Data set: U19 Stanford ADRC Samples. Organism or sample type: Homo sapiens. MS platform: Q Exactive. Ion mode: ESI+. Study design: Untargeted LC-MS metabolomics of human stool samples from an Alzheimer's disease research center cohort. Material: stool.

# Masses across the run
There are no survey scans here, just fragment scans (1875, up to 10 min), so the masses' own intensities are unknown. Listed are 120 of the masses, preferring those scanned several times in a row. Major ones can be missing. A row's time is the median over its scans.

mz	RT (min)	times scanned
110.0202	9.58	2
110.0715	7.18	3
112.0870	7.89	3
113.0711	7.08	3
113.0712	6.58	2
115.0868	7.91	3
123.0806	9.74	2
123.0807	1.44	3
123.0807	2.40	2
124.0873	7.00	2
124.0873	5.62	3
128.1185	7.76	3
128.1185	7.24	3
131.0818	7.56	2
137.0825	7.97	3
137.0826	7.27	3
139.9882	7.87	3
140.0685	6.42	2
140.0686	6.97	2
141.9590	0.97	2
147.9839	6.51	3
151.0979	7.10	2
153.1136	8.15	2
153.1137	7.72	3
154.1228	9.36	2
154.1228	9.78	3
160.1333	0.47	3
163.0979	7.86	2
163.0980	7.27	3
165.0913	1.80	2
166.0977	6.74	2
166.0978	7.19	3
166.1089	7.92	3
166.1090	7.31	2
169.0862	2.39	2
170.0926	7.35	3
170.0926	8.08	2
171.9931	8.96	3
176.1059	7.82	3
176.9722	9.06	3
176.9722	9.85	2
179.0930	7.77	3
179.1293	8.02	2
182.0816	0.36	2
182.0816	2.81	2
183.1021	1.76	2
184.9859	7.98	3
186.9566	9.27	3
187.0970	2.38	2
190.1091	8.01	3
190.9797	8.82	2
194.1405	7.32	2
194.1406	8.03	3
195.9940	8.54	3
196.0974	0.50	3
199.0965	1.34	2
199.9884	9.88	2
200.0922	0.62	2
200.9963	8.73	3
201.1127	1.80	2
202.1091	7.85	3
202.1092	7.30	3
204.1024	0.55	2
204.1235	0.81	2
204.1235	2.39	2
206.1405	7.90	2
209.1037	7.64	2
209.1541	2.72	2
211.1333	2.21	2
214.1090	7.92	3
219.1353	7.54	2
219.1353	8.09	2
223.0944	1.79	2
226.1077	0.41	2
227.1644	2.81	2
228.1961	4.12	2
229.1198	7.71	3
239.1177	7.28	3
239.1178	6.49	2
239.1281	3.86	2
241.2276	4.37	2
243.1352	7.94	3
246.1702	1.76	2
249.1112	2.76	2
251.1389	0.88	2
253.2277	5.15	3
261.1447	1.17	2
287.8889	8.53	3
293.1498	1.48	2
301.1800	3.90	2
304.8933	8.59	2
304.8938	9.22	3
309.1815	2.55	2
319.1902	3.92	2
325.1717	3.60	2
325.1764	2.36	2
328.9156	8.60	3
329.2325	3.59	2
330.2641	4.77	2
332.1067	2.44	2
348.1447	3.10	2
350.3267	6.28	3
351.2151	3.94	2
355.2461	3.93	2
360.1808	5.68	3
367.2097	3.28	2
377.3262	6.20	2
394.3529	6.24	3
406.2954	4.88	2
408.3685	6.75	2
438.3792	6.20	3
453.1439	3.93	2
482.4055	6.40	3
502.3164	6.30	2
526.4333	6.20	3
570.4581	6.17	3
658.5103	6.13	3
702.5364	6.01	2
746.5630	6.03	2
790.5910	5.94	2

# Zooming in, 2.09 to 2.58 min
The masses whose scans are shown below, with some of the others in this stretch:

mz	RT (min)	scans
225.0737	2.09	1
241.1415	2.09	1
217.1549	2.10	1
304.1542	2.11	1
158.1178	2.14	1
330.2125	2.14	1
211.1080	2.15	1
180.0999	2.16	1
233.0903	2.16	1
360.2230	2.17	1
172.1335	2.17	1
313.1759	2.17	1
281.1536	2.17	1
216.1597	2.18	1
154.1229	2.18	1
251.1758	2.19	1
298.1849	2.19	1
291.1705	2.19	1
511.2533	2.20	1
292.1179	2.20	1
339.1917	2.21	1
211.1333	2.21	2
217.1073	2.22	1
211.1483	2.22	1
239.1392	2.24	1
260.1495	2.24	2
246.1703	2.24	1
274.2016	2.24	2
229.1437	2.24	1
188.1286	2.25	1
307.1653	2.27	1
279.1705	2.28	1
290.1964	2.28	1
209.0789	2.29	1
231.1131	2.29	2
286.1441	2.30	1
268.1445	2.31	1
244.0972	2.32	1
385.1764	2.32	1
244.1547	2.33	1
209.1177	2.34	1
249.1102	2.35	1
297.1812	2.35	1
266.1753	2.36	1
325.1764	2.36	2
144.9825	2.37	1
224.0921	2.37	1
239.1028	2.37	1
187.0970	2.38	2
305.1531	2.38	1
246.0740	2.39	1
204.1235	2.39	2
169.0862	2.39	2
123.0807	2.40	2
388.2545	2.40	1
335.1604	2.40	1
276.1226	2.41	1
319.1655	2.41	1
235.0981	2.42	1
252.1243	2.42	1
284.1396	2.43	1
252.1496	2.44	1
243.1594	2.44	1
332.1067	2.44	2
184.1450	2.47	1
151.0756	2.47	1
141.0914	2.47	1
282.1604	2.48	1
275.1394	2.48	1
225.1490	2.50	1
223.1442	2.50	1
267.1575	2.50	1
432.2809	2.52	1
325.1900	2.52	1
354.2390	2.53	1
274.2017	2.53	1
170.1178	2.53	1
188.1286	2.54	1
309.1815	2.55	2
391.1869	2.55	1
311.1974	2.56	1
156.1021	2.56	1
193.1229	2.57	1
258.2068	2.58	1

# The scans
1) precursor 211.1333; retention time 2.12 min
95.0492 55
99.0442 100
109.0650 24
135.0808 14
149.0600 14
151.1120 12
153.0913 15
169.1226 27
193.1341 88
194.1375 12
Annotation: Ion C12H19O3+, likely [M+H]+ of C12H18O3; structure open. Confidence 0.87.
Peaks:
- m/z 95.0492 C6H7O+
- m/z 99.0442 C5H7O2+
- m/z 109.0650 C7H9O+
- m/z 135.0808 C9H11O+ (C3H8O2 lost)
- m/z 149.0600 C9H9O2+
- m/z 151.1120 C10H15O+ (C2H4O2 lost)
- m/z 153.0913 C9H13O2+ (C3H6O lost)
- m/z 169.1226 C10H17O2+ (C2H2O lost)

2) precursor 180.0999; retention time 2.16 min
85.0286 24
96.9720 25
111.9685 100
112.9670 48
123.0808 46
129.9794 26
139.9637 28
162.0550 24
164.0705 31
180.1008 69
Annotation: Ion formula C8H15NNaO2+; adduct and structure open. Another ion of the same compound would help confirm this. Some main peaks are unassigned, so the spectrum may be mixed.

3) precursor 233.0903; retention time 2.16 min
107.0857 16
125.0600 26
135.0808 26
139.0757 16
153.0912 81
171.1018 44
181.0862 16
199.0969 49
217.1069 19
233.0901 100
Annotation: Ion C10H14N2NaO3+, likely [M+Na]+ of C10H14N2O3; structure open. Another ion of the same compound would help confirm this. Confidence 0.86.
Peaks:
- m/z 107.0857 C8H11+
- m/z 125.0600 C7H9O2+
- m/z 135.0808 C9H11O+ (CH3N2NaO2 lost)
- m/z 139.0757 C8H11O2+ (C2H3N2NaO lost)
- m/z 153.0912 C9H13O2+ (CHN2NaO lost)
- m/z 181.0862 C10H13O3+ (HN2Na lost)
- m/z 233.0901 C10H14N2NaO3+ precursor

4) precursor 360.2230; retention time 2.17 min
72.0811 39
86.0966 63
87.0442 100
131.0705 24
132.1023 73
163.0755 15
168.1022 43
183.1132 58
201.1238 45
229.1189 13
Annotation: Ion formula probably C14H34NO9+. Another ion of the same compound would help confirm this. Confidence 0.52.
Peaks:
- m/z 72.0811 C4H10N+
- m/z 86.0966 C5H12N+
- m/z 87.0442 C4H7O2+
- m/z 131.0705 C6H11O3+
- m/z 132.1023 C6H14NO2+
- m/z 163.0755 C10H11O2+
- m/z 168.1022 C9H14NO2+

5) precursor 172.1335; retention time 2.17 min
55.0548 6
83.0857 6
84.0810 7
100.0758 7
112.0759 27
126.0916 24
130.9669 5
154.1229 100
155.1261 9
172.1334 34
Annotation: Ion formula C9H18NO2+; adduct and structure open. A better scan would help confirm this. Confidence 0.98.
Peaks:
- m/z 55.0548 C4H7+
- m/z 83.0857 C6H11+ (C3H7NO2 lost)
- m/z 84.0810 C5H10N+ (C4H8O2 lost)
- m/z 100.0758 C5H10NO+ (C4H8O lost)
- m/z 112.0759 C6H10NO+ (C3H8O lost)
- m/z 126.0916 C7H12NO+ (C2H6O lost)
- m/z 154.1229 C9H16NO+ (H2O lost)
- m/z 172.1334 C9H18NO2+ precursor

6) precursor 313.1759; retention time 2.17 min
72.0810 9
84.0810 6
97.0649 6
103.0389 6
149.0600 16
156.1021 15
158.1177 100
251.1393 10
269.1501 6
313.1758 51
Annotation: Ion C15H25N2O5+, likely [M+H]+ of C15H24N2O5; structure open. Confidence 0.72.
Peaks:
- m/z 72.0810 C4H10N+
- m/z 84.0810 C5H10N+
- m/z 97.0649 C6H9O+
- m/z 103.0389 C4H7O3+
- m/z 149.0600 C9H9O2+
- m/z 156.1021 C8H14NO2+
- m/z 158.1177 C8H16NO2+
- m/z 251.1393 C13H19N2O3+ (C2H6O2 lost)
- m/z 269.1501 C13H21N2O4+ (C2H4O lost)
- m/z 313.1758 C15H25N2O5+ precursor

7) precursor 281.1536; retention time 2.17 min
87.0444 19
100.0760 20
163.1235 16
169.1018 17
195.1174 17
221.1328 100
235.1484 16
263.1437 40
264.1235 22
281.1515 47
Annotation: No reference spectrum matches. Candidate ion formulas, none certain: C11H25N2O4S+ 0.11. Precursor loses H2O to 263.1437, CH2O2 to 235.1484, C2H4O2 to 221.1328. By mass alone: 169.1018 C13H13+, 163.1235 C10H15N2+, 100.0760 C5H10NO+, 87.0444 C4H7O2+.

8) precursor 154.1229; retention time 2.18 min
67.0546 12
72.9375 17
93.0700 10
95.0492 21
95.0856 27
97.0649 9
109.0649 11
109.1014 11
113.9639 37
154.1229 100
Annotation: Ion formula C9H16NO+; adduct and structure open. Confidence 0.90.
Chance of each structure for C9H17NO2 [M+H-H2O]+:
- gabapentin, NCC1(CC(=O)O)CCCCC1 (28%)
- none of these (72%)
Peaks:
- m/z 67.0546 C5H7+ (C4H9NO lost)
- m/z 93.0700 C7H9+ (C2H7NO lost)
- m/z 95.0492 C6H7O+ (C3H9N lost)
- m/z 95.0856 C7H11+ (C2H5NO lost)
- m/z 97.0649 C6H9O+ (C3H7N lost)
- m/z 109.0649 C7H9O+ (C2H7N lost)
- m/z 109.1014 C8H13+ (CH3NO lost)
- m/z 154.1229 C9H16NO+ precursor

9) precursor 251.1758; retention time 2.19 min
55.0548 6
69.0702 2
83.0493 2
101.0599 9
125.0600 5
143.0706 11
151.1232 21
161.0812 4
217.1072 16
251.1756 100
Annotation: Ion formula probably C14H23N2O2+. A better scan would help confirm this. Confidence 0.82.
Peaks:
- m/z 55.0548 C4H7+
- m/z 69.0702 C5H9+
- m/z 83.0493 C5H7O+
- m/z 101.0599 C5H9O2+
- m/z 125.0600 C7H9O2+
- m/z 151.1232 C9H15N2+
- m/z 251.1756 C14H23N2O2+ precursor

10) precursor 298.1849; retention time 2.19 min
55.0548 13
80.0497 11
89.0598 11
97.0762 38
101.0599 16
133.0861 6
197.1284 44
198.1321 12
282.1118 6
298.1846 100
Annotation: Ion formula probably C15H25N2O4+. The selected precursor is its M+1 isotope peak. Confidence 0.62.

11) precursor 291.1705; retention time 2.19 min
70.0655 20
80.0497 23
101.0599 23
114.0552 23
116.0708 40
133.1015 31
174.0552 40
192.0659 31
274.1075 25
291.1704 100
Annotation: Ion formula probably C16H23N2O3+. Confidence 0.82.
Chance of each structure for C16H23N2O3 [M]+:
- O=C(O)C1CCCN1C(=O)CCCCC[n+]1ccccc1 (in silico) (15%)
- none of these (85%)
Peaks:
- m/z 70.0655 C4H8N+
- m/z 80.0497 C5H6N+
- m/z 101.0599 C5H9O2+
- m/z 114.0552 C5H8NO2+
- m/z 116.0708 C5H10NO2+
- m/z 133.1015 C10H13+
- m/z 174.0552 C10H8NO2+
- m/z 192.0659 C10H10NO3+ (C6H13N lost)
- m/z 291.1704 C16H23N2O3+ precursor

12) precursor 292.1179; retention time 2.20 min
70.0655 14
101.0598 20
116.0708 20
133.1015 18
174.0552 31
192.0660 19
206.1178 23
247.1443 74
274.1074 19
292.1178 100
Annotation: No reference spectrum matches. No formula scored well. Precursor loses H2O to 274.1074, C3H2O3 to 206.1178. By mass alone: 133.1015 C10H13+, 116.0708 C5H10NO2+, 101.0598 C5H9O2+, 70.0655 C4H8N+.

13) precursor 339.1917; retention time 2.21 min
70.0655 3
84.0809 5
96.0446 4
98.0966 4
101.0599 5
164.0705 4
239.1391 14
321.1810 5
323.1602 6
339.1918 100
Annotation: Ion formula probably C17H27N2O5+. Confidence 0.80.
Peaks:
- m/z 70.0655 C4H8N+
- m/z 84.0809 C5H10N+
- m/z 96.0446 C5H6NO+
- m/z 98.0966 C6H12N+
- m/z 101.0599 C5H9O2+
- m/z 164.0705 C9H10NO2+
- m/z 239.1391 C12H19N2O3+
- m/z 321.1810 C17H25N2O4+ (H2O lost)
- m/z 323.1602 C16H23N2O5+ (CH4 lost)
- m/z 339.1918 C17H27N2O5+ precursor

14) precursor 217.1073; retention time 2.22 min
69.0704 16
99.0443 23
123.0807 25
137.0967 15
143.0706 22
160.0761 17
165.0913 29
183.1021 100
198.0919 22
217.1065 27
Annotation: Ion C10H17O5+, likely [M+H]+ of C10H16O5; structure open. A better scan would help confirm this. Confidence 0.76.
Peaks:
- m/z 69.0704 C5H9+
- m/z 99.0443 C5H7O2+
- m/z 123.0807 C8H11O+ (C2H6O4 lost)
- m/z 137.0967 C9H13O+ (CH4O4 lost)
- m/z 143.0706 C7H11O3+ (C3H6O2 lost)
- m/z 217.1065 C10H17O5+ precursor

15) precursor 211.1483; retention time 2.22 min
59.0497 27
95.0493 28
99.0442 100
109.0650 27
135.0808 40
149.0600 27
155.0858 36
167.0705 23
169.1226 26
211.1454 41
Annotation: Ion formula probably C16H19+. This spectrum alone may not be enough to confirm it. Some main peaks are unassigned, so the spectrum may be mixed.

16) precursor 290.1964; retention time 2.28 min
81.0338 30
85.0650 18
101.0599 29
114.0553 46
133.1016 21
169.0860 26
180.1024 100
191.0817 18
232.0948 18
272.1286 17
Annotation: Ion C14H28NO5+, likely [M+H]+ of C14H27NO5; structure open. A better scan would help confirm this. Confidence 0.74.
Peaks:
- m/z 81.0338 C5H5O+
- m/z 85.0650 C5H9O+
- m/z 101.0599 C5H9O2+
- m/z 114.0553 C5H8NO2+
- m/z 133.1016 C10H13+

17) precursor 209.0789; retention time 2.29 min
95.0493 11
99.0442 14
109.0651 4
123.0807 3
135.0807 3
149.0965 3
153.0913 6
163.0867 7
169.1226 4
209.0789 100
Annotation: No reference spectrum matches. No formula scored well. By mass alone: 123.0807 C8H11O+, 109.0651 C7H9O+, 99.0442 C5H7O2+, 95.0493 C6H7O+.

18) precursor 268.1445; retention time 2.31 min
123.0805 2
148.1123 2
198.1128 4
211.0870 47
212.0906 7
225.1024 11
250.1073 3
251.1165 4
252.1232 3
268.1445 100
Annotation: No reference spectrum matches. Candidate ion formulas, none certain: C16H18N3O+ 0.92. The first would be C16H17N3O as [M+H]+. Under C16H18N3O+: assigned product ions: 225.1024 C14H13N2O+, 211.0870 C13H11N2O+, 148.1123 C10H14N+, 123.0805 C8H11O+.

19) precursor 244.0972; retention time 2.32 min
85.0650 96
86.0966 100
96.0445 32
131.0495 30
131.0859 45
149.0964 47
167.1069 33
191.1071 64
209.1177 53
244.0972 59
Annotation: Ion formula probably C14H14NO3+.

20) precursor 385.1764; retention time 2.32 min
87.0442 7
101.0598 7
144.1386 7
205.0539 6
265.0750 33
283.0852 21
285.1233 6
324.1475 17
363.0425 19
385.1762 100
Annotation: Ion C21H25N2O5+, likely [M+H]+ of C21H24N2O5; structure open. Confidence 0.73.
Peaks:
- m/z 87.0442 C4H7O2+
- m/z 101.0598 C5H9O2+
- m/z 144.1386 C8H18NO+
- m/z 265.0750 C16H11NO3+•
- m/z 283.0852 C16H13NO4+•
- m/z 285.1233 C16H17N2O3+
- m/z 324.1475 C19H20N2O3+•
- m/z 385.1762 C21H25N2O5+ precursor

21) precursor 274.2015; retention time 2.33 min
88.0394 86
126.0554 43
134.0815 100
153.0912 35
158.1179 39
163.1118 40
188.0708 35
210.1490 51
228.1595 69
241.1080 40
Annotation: Ion formula probably C14H28NO4+. Confidence 0.63.
Peaks:
- m/z 88.0394 C3H6NO2+
- m/z 126.0554 C6H8NO2+
- m/z 134.0815 C5H12NO3+
- m/z 158.1179 C8H16NO2+
- m/z 163.1118 C11H15O+
- m/z 210.1490 C12H20NO2+
- m/z 228.1595 C12H22NO3+ (C2H6O lost)

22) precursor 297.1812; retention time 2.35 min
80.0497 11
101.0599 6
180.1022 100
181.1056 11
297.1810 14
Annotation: Ion formula probably C15H25N2O4+. A better scan would help confirm this. Confidence 0.74.
Peaks:
- m/z 80.0497 C5H6N+
- m/z 101.0599 C5H9O2+
- m/z 180.1022 C10H14NO2+
- m/z 297.1810 C15H25N2O4+ precursor

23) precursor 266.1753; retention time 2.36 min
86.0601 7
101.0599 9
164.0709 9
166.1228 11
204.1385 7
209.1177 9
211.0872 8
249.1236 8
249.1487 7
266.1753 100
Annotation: Ion C15H24NO3+, likely [M+H]+ of C15H23NO3; structure open. Confidence 0.84.
Peaks:
- m/z 86.0601 C4H8NO+
- m/z 101.0599 C5H9O2+
- m/z 164.0709 C9H10NO2+
- m/z 166.1228 C10H16NO+
- m/z 204.1385 C13H18NO+ (C2H6O2 lost)
- m/z 209.1177 C12H17O3+ (C3H7N lost)
- m/z 249.1487 C15H21O3+ (NH3 lost)
- m/z 266.1753 C15H24NO3+ precursor

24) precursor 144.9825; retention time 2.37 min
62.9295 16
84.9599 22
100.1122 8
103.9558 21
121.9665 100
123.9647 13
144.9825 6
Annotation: Reads as inorganic or metal-containing ion. Confidence 0.80.

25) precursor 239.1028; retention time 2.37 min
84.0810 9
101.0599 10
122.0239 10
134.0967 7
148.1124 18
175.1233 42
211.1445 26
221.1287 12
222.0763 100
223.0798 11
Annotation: Ion formula C11H15N2O4+; adduct and structure open. Confidence 0.97.
Peaks:
- m/z 84.0810 C5H10N+
- m/z 101.0599 C5H9O2+
- m/z 122.0239 C6H4NO2+
- m/z 134.0967 C9H12N+
- m/z 148.1124 C10H14N+ (CHNO4 lost)
- m/z 222.0763 C11H12NO4+ (NH3 lost)

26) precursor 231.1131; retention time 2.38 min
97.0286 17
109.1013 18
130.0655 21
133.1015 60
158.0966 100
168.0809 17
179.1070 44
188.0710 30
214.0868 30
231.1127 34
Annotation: Ion formula C13H15N2O2+; adduct and structure open. Confidence 1.00. Likely class: Harmala alkaloids.
Peaks:
- m/z 97.0286 C5H5O2+
- m/z 130.0655 C9H8N+
- m/z 133.1015 C10H13+ (C3H2N2O2 lost)
- m/z 158.0966 C11H12N+ (C2H3NO2 lost)
- m/z 168.0809 C12H10N+ (CH5NO2 lost)
- m/z 188.0710 C11H10NO2+ (C2H5N lost)
- m/z 214.0868 C13H12NO2+ (NH3 lost)
- m/z 231.1127 C13H15N2O2+ precursor

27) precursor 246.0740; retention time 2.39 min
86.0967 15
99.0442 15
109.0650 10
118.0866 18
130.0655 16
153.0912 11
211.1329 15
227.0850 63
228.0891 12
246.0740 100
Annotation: Ion formula C11H13NNaO4+; adduct and structure open. Another ion of the same compound would help confirm this.

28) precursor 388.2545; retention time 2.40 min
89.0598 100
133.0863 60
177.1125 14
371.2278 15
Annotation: Likely Octaethylene glycol, OCCOCCOCCOCCOCCOCCOCCOCCO (C16H34O9, [M+NH4]+). Confidence 0.90. Likely class: Organooxygen compounds.
Chance of each structure for C16H34O9 [M+NH4]+:
- Octaethylene glycol, OCCOCCOCCOCCOCCOCCOCCOCCO (90%)
- none of these (10%)
Peaks:
- m/z 89.0598 C4H9O2+
- m/z 133.0863 C6H13O3+
- m/z 177.1125 C8H17O4+
- m/z 371.2278 C16H35O9+ (NH3 lost)

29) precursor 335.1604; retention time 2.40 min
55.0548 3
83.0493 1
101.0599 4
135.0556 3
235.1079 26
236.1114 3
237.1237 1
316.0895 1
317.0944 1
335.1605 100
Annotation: Ion formula probably C17H23N2O5+. A better scan would help confirm this. Confidence 0.84.
Peaks:
- m/z 55.0548 C4H7+
- m/z 83.0493 C5H7O+
- m/z 101.0599 C5H9O2+
- m/z 135.0556 C7H7N2O+
- m/z 235.1079 C12H15N2O3+
- m/z 237.1237 C12H17N2O3+ (C5H6O2 lost)
- m/z 335.1605 C17H23N2O5+ precursor

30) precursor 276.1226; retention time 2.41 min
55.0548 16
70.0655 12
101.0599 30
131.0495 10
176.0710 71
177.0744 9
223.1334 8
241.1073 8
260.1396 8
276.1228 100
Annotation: Ion formula C15H18NO4+; adduct and structure open. A better scan would help confirm this. Confidence 0.92.
Peaks:
- m/z 55.0548 C4H7+
- m/z 70.0655 C4H8N+
- m/z 101.0599 C5H9O2+
- m/z 131.0495 C9H7O+
- m/z 176.0710 C10H10NO2+
- m/z 276.1228 C15H18NO4+ precursor

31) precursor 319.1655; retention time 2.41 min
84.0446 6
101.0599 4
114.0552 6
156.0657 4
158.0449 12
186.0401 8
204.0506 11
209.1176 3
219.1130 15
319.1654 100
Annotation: Ion formula probably C17H23N2O4+. Confidence 0.52.
Peaks:
- m/z 84.0446 C4H6NO+
- m/z 101.0599 C5H9O2+
- m/z 114.0552 C5H8NO2+
- m/z 156.0657 C7H10NO3+
- m/z 158.0449 C6H8NO4+
- m/z 209.1176 C12H17O3+
- m/z 219.1130 C12H15N2O2+
- m/z 319.1654 C17H23N2O4+ precursor

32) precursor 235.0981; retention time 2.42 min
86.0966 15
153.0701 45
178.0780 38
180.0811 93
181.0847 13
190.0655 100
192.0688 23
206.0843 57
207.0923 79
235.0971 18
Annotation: Ion C14H11N4+, likely [M+H]+ of C14H10N4; structure open.

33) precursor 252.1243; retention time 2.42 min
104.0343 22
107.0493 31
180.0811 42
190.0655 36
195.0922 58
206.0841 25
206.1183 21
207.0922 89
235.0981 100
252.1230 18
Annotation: Elutes with scan 32, and together they fit one molecule, C14H10N4, as [M+H]+ there and [M+NH4]+ here. That would make the ion C14H14N5+.

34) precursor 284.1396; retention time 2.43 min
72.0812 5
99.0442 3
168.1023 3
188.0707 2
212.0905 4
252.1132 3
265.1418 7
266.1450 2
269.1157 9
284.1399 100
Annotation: Ion formula probably C16H18N3O2+. Confidence 0.63.
Peaks:
- m/z 72.0812 C4H10N+
- m/z 99.0442 C5H7O2+
- m/z 168.1023 C9H14NO2+
- m/z 188.0707 C11H10NO2+ (C5H8N2 lost)
- m/z 252.1132 C15H14N3O+ (CH4O lost)
- m/z 269.1157 C15H15N3O2+•
- m/z 284.1399 C16H18N3O2+ precursor

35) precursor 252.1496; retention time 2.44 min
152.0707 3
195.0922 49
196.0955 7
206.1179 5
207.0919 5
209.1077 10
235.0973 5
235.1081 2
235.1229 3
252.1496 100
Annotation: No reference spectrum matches. Candidate ion formulas, none certain: C16H18N3+ 0.94. The first would be C16H17N3 as [M+H]+. Under C16H18N3+: fragment formulas: 235.1229 C16H15N2+, 209.1077 C14H13N2+, 207.0919 C14H11N2+, 195.0922 C13H11N2+. Precursor loses C2H7N to 207.0919.

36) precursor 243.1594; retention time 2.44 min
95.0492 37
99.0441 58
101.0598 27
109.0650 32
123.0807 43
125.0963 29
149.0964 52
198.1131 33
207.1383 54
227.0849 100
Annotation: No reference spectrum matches. No formula scored well. Precursor loses 2 H2O to 207.1383. By mass alone: 125.0963 C8H13O+, 123.0807 C8H11O+, 109.0650 C7H9O+, 101.0598 C5H9O2+, 99.0441 C5H7O2+, 95.0492 C6H7O+.

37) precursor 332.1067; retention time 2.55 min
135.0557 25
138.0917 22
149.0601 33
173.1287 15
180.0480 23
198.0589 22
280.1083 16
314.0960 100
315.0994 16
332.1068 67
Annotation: Ion C16H18N3O3S+, likely [M+H]+ of C16H17N3O3S; structure open. Confidence 0.96. Likely class: Benzimidazoles.
Peaks:
- m/z 135.0557 C7H7N2O+
- m/z 138.0917 C8H12NO+
- m/z 149.0601 C9H9O2+
- m/z 180.0480 C9H10NOS+
- m/z 198.0589 C9H12NO2S+
- m/z 280.1083 C16H14N3O2+
- m/z 314.0960 C16H16N3O2S+ (H2O lost)
- m/z 332.1068 C16H18N3O3S+ precursor

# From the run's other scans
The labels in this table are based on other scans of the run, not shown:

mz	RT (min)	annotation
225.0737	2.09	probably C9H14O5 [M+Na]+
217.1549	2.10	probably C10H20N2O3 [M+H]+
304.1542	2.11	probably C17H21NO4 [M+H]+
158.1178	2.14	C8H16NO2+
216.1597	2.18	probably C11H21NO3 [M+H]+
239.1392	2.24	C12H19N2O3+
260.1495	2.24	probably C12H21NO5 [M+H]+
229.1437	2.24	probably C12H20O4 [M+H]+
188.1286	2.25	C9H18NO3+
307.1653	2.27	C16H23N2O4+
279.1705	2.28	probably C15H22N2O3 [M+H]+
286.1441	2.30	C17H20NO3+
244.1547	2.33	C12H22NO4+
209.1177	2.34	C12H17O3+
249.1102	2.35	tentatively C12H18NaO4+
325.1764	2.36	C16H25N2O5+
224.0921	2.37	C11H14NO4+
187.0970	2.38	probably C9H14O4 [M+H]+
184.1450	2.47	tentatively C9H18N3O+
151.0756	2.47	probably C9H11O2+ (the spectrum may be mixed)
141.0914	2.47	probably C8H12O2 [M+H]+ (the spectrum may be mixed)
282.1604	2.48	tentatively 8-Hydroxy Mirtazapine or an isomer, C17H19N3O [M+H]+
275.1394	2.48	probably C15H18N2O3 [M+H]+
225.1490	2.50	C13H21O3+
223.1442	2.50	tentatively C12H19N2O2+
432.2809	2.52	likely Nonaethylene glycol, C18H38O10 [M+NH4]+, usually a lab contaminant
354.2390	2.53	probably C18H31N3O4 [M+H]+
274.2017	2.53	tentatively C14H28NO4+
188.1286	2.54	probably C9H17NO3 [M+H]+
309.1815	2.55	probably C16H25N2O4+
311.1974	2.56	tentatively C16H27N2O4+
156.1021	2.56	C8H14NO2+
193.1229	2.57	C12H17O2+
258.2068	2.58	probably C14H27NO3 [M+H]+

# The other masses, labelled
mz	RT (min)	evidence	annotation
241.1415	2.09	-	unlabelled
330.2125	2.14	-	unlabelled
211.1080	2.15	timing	probably [M+H]+ of the molecule that gives 233.0903 (C10H14N2O3)
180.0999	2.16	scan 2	probably C8H15NNaO2+ (the spectrum may be mixed)
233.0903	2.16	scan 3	probably C10H14N2O3 [M+Na]+
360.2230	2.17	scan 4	tentatively C14H34NO9+
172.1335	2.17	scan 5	probably C9H18NO2+
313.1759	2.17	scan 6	probably C15H24N2O5 [M+H]+
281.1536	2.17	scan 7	unlabelled
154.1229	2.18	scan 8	C9H16NO+
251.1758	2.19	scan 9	tentatively C14H23N2O2+
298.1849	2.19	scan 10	perhaps an isotope peak of C15H25N2O4+
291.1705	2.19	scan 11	tentatively C16H23N2O3+
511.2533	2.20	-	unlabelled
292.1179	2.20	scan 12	unlabelled
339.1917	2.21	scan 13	tentatively C17H27N2O5+
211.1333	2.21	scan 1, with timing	probably [M+H-H2O]+ of the molecule that gives 229.1437 (C12H20O4)
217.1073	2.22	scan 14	probably C10H16O5 [M+H]+
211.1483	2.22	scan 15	tentatively C16H19+ (the spectrum may be mixed)
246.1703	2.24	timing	probably [M+NH4]+ of the molecule that gives 229.1437 (C12H20O4)
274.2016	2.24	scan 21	tentatively C14H28NO4+
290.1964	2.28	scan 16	probably C14H27NO5 [M+H]+
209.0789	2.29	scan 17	unlabelled
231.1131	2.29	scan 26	C13H15N2O2+
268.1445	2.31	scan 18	unlabelled
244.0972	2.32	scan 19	tentatively C14H14NO3+
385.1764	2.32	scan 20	probably C21H24N2O5 [M+H]+
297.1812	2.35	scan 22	tentatively C15H25N2O4+
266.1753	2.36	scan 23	probably C15H23NO3 [M+H]+
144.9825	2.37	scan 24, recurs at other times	probably an inorganic or metal-containing ion (perhaps background, or a peak's tail)
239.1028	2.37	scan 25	C11H15N2O4+
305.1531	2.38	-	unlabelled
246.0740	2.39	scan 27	probably C11H13NNaO4+
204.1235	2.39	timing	probably [M+NH4]+ of the molecule that gives 187.0970 (C9H14O4)
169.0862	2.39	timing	probably [M+H-H2O]+ of the molecule that gives 187.0970 (C9H14O4)
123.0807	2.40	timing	probably [M+H-H2O]+ of the molecule that gives 141.0914 (C8H12O2)
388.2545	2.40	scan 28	likely Octaethylene glycol, C16H34O9 [M+NH4]+, usually a lab contaminant
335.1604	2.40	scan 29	tentatively C17H23N2O5+
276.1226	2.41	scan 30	probably C15H18NO4+
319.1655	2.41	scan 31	tentatively C17H23N2O4+
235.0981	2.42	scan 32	probably C14H10N4 [M+H]+
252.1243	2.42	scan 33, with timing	probably [M+NH4]+ of the molecule that gives 235.0981 (C14H10N4)
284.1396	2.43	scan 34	tentatively C16H18N3O2+
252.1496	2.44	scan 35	unlabelled
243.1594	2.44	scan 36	unlabelled
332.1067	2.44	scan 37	probably C16H17N3O3S [M+H]+
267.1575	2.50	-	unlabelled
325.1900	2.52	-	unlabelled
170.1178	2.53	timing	probably [M+H-H2O]+ of the molecule that gives 188.1286 (C9H17NO3)
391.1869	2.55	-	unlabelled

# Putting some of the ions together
- At 2.16 min, 2 masses probably come from one molecule, C10H14N2O3: 233.0903 [M+Na]+ and 211.1080 [M+H]+.
- At 2.24 min, 3 masses probably come from one molecule, C12H20O4: 229.1437 [M+H]+, 246.1703 [M+NH4]+ and 211.1333 [M+H-H2O]+.
- At 2.38 min, 3 masses probably come from one molecule, C9H14O4: 187.0970 [M+H]+, 204.1235 [M+NH4]+ and 169.0862 [M+H-H2O]+.
- At 2.42 min, 2 masses probably come from one molecule, C14H10N4: 235.0981 [M+H]+ and 252.1243 [M+NH4]+.
- At 2.47 min, 2 masses probably come from one molecule, C8H12O2: 141.0914 [M+H]+ and 123.0807 [M+H-H2O]+.
- At 2.54 min, 2 masses probably come from one molecule, C9H17NO3: 188.1286 [M+H]+ and 170.1178 [M+H-H2O]+.